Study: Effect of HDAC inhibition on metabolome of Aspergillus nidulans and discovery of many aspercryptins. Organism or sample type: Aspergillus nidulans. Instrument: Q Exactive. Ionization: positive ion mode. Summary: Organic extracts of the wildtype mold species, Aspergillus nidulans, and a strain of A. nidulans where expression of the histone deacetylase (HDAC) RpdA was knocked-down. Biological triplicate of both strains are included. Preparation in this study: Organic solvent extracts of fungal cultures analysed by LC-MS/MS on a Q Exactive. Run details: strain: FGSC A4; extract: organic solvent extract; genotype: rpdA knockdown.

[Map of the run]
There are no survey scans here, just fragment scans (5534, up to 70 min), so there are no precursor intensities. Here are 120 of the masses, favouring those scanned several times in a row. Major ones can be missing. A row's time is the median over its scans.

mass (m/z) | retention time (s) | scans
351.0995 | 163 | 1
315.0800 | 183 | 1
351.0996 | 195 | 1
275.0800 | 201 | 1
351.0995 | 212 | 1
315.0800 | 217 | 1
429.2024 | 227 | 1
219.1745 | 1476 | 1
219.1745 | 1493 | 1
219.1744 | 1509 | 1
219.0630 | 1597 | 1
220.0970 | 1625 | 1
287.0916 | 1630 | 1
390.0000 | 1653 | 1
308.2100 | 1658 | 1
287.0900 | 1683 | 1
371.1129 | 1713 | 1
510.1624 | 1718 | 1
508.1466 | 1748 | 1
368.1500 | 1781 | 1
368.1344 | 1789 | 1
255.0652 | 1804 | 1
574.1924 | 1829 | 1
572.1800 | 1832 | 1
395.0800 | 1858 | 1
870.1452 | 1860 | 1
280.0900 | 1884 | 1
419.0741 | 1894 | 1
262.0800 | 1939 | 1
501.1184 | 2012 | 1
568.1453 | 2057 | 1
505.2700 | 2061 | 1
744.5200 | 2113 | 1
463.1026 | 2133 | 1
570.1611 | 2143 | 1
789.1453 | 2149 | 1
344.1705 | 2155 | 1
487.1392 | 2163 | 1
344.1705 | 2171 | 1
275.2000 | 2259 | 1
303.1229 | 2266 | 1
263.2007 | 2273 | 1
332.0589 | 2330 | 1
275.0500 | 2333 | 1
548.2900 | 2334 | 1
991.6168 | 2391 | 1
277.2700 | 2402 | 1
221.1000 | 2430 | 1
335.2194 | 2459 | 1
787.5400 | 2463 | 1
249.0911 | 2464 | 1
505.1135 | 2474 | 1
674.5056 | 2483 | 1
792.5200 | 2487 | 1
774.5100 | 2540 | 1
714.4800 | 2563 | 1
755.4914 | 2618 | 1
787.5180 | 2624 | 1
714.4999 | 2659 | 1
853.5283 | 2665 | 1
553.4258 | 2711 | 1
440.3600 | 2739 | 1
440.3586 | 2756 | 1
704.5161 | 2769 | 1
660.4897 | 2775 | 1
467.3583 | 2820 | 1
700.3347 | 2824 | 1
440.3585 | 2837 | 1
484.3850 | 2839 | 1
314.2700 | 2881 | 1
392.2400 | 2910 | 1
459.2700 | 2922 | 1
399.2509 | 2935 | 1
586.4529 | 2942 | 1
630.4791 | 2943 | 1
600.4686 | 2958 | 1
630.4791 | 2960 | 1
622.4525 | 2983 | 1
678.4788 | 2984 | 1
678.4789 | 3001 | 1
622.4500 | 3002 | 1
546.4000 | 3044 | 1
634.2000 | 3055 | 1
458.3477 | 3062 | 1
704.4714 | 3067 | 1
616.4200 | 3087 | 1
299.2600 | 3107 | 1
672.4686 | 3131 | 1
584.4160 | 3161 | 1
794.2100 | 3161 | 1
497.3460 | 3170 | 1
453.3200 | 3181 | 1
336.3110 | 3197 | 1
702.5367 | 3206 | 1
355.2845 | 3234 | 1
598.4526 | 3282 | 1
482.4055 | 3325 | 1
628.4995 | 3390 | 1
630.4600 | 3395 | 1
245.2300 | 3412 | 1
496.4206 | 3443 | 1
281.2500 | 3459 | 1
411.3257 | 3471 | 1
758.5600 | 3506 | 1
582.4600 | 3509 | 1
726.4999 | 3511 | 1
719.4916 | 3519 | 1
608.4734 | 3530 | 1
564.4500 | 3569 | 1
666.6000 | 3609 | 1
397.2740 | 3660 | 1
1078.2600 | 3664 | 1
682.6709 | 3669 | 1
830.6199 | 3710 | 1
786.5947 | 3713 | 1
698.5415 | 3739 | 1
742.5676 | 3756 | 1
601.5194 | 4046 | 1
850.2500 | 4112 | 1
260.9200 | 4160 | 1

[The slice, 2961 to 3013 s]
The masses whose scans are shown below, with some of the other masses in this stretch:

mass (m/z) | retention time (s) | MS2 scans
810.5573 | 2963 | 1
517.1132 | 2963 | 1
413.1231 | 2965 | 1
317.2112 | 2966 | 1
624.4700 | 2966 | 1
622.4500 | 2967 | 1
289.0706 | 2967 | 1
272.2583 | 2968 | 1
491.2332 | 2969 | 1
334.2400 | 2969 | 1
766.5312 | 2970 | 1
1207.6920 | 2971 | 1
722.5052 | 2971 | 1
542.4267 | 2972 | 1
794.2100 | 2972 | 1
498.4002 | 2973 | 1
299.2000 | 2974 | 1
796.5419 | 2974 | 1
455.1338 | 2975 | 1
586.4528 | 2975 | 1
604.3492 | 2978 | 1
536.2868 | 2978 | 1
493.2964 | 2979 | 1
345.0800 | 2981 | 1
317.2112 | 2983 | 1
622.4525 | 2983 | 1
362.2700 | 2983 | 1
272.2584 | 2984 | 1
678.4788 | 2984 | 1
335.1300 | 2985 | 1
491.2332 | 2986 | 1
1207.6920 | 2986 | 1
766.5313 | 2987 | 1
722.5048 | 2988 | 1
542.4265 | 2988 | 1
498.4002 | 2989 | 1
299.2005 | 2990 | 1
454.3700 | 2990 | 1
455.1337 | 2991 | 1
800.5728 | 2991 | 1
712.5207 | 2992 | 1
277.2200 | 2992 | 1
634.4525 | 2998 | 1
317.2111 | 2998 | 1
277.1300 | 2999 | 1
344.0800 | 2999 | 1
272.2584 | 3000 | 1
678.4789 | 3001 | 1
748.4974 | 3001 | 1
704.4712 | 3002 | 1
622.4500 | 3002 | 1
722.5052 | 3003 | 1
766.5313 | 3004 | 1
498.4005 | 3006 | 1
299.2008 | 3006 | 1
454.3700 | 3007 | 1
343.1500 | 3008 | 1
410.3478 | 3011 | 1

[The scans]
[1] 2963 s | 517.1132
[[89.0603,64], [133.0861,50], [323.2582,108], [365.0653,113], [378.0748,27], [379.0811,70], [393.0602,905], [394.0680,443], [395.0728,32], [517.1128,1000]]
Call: Assigned product ions: 393.0602 C21H13O8+, 379.0811 C21H15O7+, 365.0653 C20H13O7+, 89.0603 C4H9O2+. C28H21O10+; most likely C28H20O10 as [M+H]+. No structure assigned. Estimated probability 0.95.

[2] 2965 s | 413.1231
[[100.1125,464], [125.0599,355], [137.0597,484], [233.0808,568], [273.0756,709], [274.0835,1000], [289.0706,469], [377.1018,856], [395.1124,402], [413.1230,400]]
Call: Assigned product ions: 395.1124 C22H19O7+, 377.1018 C22H17O6+, 289.0706 C15H13O6+, 273.0756 C15H13O5+, 233.0808 C13H13O4+, 137.0597 C8H9O2+. C22H21O8+; most likely C22H20O8 as [M+H]+. No structure assigned. Estimated probability 0.97.

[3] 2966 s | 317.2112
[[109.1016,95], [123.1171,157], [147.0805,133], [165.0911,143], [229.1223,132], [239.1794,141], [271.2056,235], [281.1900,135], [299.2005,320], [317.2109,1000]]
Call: Composition C20H29O3+; not identified further. Estimated probability 1.00.

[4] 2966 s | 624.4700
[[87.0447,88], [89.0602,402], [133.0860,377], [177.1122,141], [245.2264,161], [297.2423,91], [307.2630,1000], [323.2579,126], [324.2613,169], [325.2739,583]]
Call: C32H66NO10+; most likely C32H62O10 as [M+NH4]+. No structure assigned. Estimated probability 0.92.

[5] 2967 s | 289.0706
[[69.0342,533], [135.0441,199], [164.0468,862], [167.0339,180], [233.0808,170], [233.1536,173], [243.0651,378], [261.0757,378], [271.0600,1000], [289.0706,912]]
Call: Composition C15H13O6+; not identified further. Estimated probability 1.00.

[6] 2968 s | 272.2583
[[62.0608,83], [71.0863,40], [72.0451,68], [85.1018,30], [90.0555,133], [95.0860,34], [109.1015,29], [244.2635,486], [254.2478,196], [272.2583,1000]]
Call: C16H34NO2+; most likely C16H33NO2 as [M+H]+. No structure assigned. Estimated probability 0.83.

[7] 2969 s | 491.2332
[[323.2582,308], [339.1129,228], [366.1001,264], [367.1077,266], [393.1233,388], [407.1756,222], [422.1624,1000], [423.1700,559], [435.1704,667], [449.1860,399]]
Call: Fragments: 449.1860 C29H25N2O3+, 435.1704 C28H23N2O3+, 423.1700 C27H23N2O3+, 393.1233 C25H17N2O3+, 367.1077 C23H15N2O3+, 339.1129 C22H15N2O2+. Composition C32H31N2O3+; not identified further. Estimated probability 0.99.

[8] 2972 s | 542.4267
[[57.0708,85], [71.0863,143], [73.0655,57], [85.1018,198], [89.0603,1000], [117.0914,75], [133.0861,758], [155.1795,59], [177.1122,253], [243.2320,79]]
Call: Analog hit: Polidocanol | CCCCCCCCCCCCOCCOCCOCCOCCOCCOCCOCCOCCOCCO | [M+NH4]+ | delta -58.0419 | -C3H6O. Ion C27H60NO9+, neutral C27H56O9.

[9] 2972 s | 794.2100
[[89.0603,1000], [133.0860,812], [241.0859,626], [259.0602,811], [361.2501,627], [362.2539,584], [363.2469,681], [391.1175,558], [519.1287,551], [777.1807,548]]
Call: By mass alone: 89.0603 C4H9O2+.

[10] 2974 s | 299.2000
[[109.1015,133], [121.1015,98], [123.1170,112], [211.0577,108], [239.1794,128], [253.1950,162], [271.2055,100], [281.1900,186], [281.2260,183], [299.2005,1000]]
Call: Composition C20H27O2+; not identified further. Estimated probability 1.00.

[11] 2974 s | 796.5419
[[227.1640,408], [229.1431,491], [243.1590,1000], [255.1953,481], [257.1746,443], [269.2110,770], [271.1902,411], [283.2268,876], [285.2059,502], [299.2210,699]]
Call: Unknown.

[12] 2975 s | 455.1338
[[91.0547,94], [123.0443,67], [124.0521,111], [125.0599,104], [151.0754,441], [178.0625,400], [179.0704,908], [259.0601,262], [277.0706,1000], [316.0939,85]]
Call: Peaks explained: 277.0706 C14H13O6+, 259.0601 C14H11O5+, 179.0704 C10H11O3+, 151.0754 C9H11O2+, 125.0599 C7H9O2+, 91.0547 C7H7+. Composition C24H23O9+; not identified further. Estimated probability 0.95.

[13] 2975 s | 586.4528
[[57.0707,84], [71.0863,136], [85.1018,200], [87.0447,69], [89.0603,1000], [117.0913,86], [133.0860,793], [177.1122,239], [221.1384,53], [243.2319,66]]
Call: Tentatively CCCCCCCCCCCOCCOCCOCCOCCOCCOCCOCCOCCOCCO or a related isomer (C29H60O10, [M+NH4]+). Estimated probability 0.62.

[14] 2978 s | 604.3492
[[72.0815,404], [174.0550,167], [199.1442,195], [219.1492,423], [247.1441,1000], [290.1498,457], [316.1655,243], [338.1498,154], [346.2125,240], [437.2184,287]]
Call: Tentatively Nidulanin A, C=CC(C)(C)Nc1ccccc1C(=O)CC1NC(=O)C(C(C)C)NC(=O)C(C(C)C)NC(=O)C(Cc2ccccc2)NC1=O or a related isomer (C34H45N5O5, [M+H]+). Estimated probability 0.51.
Chance of each structure for C34H45N5O5 [M+H]+: Nidulanin A, C=CC(C)(C)Nc1ccccc1C(=O)CC1NC(=O)C(C(C)C)NC(=O)C(C(C)C)NC(=O)C(Cc2ccccc2)NC1=O, p=0.39; C=CC(C)(C)Nc1ccccc1C(=O)CC1NC(=O)C(Cc2ccccc2)NC(=O)C(C(C)C)NC(=O)C(C(C)C)NC1=O, p=0.16; something else, p=0.45

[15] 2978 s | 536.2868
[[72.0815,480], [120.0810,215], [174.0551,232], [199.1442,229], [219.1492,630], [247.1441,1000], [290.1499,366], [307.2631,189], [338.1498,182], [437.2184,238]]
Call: C29H38N5O5+; most likely C29H37N5O5 as [M+H]+. No structure assigned. Estimated probability 0.79.

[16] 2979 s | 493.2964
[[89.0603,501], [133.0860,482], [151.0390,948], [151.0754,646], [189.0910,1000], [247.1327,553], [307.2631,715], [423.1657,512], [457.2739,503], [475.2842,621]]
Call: By mass alone: 89.0603 C4H9O2+.

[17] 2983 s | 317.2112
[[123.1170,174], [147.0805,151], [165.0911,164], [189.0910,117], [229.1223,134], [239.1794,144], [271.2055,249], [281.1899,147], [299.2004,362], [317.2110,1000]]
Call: Composition C20H29O3+; not identified further. Estimated probability 1.00.

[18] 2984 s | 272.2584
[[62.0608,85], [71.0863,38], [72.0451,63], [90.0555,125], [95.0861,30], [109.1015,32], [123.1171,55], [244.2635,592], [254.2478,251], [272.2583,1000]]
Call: C16H34NO2+; most likely C16H33NO2 as [M+H]+. No structure assigned. Estimated probability 0.83.

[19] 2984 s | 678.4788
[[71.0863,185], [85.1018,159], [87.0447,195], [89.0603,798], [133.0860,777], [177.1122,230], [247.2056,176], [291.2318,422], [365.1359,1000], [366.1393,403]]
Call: Composition C35H68NO11+; not identified further. Estimated probability 0.99.

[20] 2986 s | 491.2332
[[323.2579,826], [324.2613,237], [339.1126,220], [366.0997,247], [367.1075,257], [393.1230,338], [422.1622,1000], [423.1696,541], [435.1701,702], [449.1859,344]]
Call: Composition C32H31N2O3+; not identified further. Estimated probability 0.99.

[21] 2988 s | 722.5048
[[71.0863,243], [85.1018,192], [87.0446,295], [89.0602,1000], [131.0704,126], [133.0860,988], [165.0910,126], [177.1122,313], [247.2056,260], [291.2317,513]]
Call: Tentatively CCCCCCCCCc1ccc(OCCOCCOCCOCCOCCOCCOCCOCCOCCOCCOCCO)cc1 or a related isomer (C37H68O12, [M+NH4]+). Estimated probability 0.52.
Chance of each structure for C37H68O12 [M+NH4]+: CCCCCCCCCc1ccc(OCCOCCOCCOCCOCCOCCOCCOCCOCCOCCOCCO)cc1, p=0.37; CCCCCCC(C)(C)c1ccc(OCCOCCOCCOCCOCCOCCOCCOCCOCCOCCOCCO)cc1, p=0.11; CCC(C)CCC(CC)c1ccc(OCCOCCOCCOCCOCCOCCOCCOCCOCCOCCOCCO)cc1, p=0.06; something else, p=0.46

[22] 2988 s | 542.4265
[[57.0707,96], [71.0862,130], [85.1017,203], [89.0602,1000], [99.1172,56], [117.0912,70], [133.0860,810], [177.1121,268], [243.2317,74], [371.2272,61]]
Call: Level 3: related to the [M+NH4]+ ion of Polidocanol, CCCCCCCCCCCCOCCOCCOCCOCCOCCOCCOCCOCCOCCO, with -C3H6O (-58.0419 Da). That gives C27H56O9 ([M+NH4]+).

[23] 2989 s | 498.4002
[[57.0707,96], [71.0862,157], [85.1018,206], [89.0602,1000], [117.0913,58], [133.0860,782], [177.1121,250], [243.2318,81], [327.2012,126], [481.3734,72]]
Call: Assigned ions: 177.1121 C8H17O4+, 133.0860 C6H13O3+, 89.0602 C4H9O2+. Tentatively CCCCCCCCCCCOCCOCCOCCOCCOCCOCCOCCO or a related isomer (C25H52O8, [M+NH4]+). Estimated probability 0.54.

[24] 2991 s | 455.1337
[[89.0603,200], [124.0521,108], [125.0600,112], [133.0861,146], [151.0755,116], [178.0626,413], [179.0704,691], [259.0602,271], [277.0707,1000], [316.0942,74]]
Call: C24H23O9+; most likely C24H22O9 as [M+H]+. No structure assigned. Estimated probability 0.90.

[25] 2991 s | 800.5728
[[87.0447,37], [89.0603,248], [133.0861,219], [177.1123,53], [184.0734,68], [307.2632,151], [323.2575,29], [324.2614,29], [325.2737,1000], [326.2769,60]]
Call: Best ion formula, uncertain: C40H82NO14+. Estimated probability 0.79.

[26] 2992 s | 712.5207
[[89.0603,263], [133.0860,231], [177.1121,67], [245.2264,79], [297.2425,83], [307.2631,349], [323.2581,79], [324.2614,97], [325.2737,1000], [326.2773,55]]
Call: Assigned ions: 325.2737 C20H37O3+, 307.2631 C20H35O2+, 133.0860 C6H13O3+, 89.0603 C4H9O2+. C36H74NO12+; most likely C36H70O12 as [M+NH4]+. No structure assigned. Estimated probability 0.77.

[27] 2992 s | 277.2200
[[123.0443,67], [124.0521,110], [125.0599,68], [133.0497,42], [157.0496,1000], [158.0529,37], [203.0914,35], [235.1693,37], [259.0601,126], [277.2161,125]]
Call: Not annotated.

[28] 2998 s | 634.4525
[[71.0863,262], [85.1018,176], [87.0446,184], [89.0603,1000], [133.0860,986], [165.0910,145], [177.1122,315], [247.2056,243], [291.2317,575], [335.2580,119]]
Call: Nonoxynol-9, C33H60O10, [M+NH4]+, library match (level 2). SMILES CCCCCCCCCc1ccc(OCCOCCOCCOCCOCCOCCOCCOCCOCCO)cc1

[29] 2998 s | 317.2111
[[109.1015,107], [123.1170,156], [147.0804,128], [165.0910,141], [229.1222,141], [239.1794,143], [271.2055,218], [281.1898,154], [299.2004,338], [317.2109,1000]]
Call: Fragments: 299.2004 C20H27O2+, 271.2055 C19H27O+. Composition C20H29O3+; not identified further. Estimated probability 1.00.

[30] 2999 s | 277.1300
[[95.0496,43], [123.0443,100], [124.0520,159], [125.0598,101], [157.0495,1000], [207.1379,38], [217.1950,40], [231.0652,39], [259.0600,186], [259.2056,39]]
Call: Tentatively Triethyl citrate, CCOC(=O)CC(O)(CC(=O)OCC)C(=O)OCC or a related isomer (C12H20O7, [M+H]+). Estimated probability 0.59.
Chance of each structure for C12H20O7 [M+H]+: Triethyl citrate, CCOC(=O)CC(O)(CC(=O)OCC)C(=O)OCC, p=0.12; something else, p=0.88

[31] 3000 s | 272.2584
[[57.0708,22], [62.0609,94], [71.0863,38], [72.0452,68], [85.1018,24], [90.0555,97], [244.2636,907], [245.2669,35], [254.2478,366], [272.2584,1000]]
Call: C16H34NO2+; most likely C16H33NO2 as [M+H]+. No structure assigned. Estimated probability 0.84.

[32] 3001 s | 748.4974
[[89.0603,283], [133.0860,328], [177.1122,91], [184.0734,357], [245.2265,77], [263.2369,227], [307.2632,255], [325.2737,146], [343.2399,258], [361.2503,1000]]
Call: Candidate ion formulas, none certain: C35H75NO13P+, score 0.17. By mass alone: 89.0603 C4H9O2+.

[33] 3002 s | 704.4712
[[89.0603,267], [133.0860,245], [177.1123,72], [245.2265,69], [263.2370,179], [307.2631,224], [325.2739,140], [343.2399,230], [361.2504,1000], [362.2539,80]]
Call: Candidate ion formulas, none certain: C33H71NO12P+, score 0.21. By mass alone: 89.0603 C4H9O2+.

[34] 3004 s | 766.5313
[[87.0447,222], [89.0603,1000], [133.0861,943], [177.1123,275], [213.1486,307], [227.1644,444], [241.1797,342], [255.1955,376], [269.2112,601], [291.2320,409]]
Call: Peaks explained: 133.0861 C6H13O3+, 89.0603 C4H9O2+. C39H76NO13+; most likely C39H72O13 as [M+NH4]+. No structure assigned. Estimated probability 0.83.
Chance of each structure for C39H72O13 [M+NH4]+: CCCCCCCCCc1ccc(OCCOCCOCCOCCOCCOCCOCCOCCOCCOCCOCCOCCO)cc1, p=0.44; something else, p=0.56

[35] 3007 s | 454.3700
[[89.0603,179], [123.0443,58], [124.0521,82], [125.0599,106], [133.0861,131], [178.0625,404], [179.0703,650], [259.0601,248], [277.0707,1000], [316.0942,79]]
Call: By mass alone: 125.0599 C7H9O2+, 123.0443 C7H7O2+, 89.0603 C4H9O2+.

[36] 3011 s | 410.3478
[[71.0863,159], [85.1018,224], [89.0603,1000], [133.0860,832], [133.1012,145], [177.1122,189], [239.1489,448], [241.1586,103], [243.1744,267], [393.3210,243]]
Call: Assigned product ions: 393.3210 C21H45O6+, 239.1489 C10H23O6+, 133.1012 C10H13+, 85.1018 C6H13+, 71.0863 C5H11+. C21H48NO6+; most likely C21H44O6 as [M+NH4]+. No structure assigned. Estimated probability 0.94.
Chance of each structure for C21H44O6 [M+NH4]+: 2-[2-[2-[2-(2-undecoxyethoxy)ethoxy]ethoxy]ethoxy]ethanol, CCCCCCCCCCCOCCOCCOCCOCCOCCO, p=0.22; CCCCCCCCCC(C)OCCOCCOCCOCCOCCO, p=0.13; something else, p=0.65

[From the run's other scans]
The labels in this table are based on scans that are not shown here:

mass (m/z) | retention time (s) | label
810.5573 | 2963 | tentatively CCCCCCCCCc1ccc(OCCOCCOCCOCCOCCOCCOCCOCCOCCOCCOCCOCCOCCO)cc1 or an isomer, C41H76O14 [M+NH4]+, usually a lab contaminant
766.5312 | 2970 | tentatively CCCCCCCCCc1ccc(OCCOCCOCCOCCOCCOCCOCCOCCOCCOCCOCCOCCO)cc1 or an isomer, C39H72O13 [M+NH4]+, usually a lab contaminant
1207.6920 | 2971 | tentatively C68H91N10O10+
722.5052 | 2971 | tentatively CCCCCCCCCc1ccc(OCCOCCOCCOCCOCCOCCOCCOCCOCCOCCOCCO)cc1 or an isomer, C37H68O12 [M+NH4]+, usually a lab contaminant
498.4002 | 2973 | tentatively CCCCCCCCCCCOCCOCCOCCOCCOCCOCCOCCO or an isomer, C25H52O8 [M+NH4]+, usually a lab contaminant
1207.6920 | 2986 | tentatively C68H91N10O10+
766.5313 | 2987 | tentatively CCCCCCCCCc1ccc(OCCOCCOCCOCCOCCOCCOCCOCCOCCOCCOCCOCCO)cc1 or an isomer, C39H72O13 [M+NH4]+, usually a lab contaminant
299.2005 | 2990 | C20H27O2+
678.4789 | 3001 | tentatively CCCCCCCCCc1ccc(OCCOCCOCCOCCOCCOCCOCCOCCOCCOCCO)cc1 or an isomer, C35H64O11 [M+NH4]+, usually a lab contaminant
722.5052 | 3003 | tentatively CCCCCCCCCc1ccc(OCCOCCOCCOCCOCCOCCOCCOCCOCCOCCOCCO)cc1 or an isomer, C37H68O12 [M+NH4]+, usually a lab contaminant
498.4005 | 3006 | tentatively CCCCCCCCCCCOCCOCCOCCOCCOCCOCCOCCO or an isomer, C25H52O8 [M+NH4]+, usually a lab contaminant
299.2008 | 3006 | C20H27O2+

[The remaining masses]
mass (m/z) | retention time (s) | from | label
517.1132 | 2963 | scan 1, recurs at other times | probably C28H20O10 [M+H]+ (perhaps background, or a peak's tail)
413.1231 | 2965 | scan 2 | probably C22H20O8 [M+H]+
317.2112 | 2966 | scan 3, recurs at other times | C20H29O3+ (perhaps background, or a peak's tail)
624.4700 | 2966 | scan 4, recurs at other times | probably C32H62O10 [M+NH4]+ (perhaps background, or a peak's tail)
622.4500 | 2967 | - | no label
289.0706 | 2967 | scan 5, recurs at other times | C15H13O6+ (perhaps background, or a peak's tail)
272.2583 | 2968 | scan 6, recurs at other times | probably C16H33NO2 [M+H]+ (perhaps background, or a peak's tail)
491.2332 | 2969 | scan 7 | C32H31N2O3+
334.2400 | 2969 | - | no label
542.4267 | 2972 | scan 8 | probably C27H56O9 [M+NH4]+, in a PEG-type series, so probably a contaminant
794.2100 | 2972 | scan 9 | no label
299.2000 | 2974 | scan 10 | C20H27O2+
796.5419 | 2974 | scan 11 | no label
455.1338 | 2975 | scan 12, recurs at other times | C24H23O9+ (perhaps background, or a peak's tail)
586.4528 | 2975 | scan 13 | tentatively CCCCCCCCCCCOCCOCCOCCOCCOCCOCCOCCOCCOCCO or an isomer, C29H60O10 [M+NH4]+, usually a lab contaminant
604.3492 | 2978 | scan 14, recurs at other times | tentatively Nidulanin A or an isomer, C34H45N5O5 [M+H]+ (perhaps background, or a peak's tail)
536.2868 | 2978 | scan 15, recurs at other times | probably C29H37N5O5 [M+H]+ (perhaps background, or a peak's tail)
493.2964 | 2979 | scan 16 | no label
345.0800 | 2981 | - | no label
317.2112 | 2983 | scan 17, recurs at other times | C20H29O3+ (perhaps background, or a peak's tail)
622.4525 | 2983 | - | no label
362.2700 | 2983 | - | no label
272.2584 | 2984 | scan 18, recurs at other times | probably C16H33NO2 [M+H]+ (perhaps background, or a peak's tail)
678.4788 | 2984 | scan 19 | C35H68NO11+, in a PEG-type series, so probably a contaminant
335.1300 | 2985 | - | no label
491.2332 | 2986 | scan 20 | C32H31N2O3+
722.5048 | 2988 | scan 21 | tentatively CCCCCCCCCc1ccc(OCCOCCOCCOCCOCCOCCOCCOCCOCCOCCOCCO)cc1 or an isomer, C37H68O12 [M+NH4]+, usually a lab contaminant
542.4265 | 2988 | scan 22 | probably C27H56O9 [M+NH4]+, in a PEG-type series, so probably a contaminant
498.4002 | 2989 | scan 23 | tentatively CCCCCCCCCCCOCCOCCOCCOCCOCCOCCOCCO or an isomer, C25H52O8 [M+NH4]+, usually a lab contaminant
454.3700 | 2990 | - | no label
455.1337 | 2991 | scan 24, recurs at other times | probably C24H22O9 [M+H]+ (perhaps background, or a peak's tail)
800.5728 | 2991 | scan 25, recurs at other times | tentatively C40H82NO14+ (perhaps background, or a peak's tail)
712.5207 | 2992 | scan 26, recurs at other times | probably C36H70O12 [M+NH4]+ (perhaps background, or a peak's tail)
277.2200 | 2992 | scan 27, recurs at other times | no label (perhaps background, or a peak's tail)
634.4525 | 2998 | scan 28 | putatively Nonoxynol-9, C33H60O10 [M+NH4]+, usually a lab contaminant
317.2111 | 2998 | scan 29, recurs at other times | C20H29O3+ (perhaps background, or a peak's tail)
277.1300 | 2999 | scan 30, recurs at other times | tentatively Triethyl citrate or an isomer, C12H20O7 [M+H]+, usually a lab contaminant (perhaps background, or a peak's tail)
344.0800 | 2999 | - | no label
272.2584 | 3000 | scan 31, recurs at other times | probably C16H33NO2 [M+H]+ (perhaps background, or a peak's tail)
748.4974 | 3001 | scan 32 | no label
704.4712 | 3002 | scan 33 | no label
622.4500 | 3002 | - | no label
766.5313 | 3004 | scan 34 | probably C39H72O13 [M+NH4]+, in a PEG-type series, so probably a contaminant
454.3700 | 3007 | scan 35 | no label
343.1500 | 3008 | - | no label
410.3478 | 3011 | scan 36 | probably C21H44O6 [M+NH4]+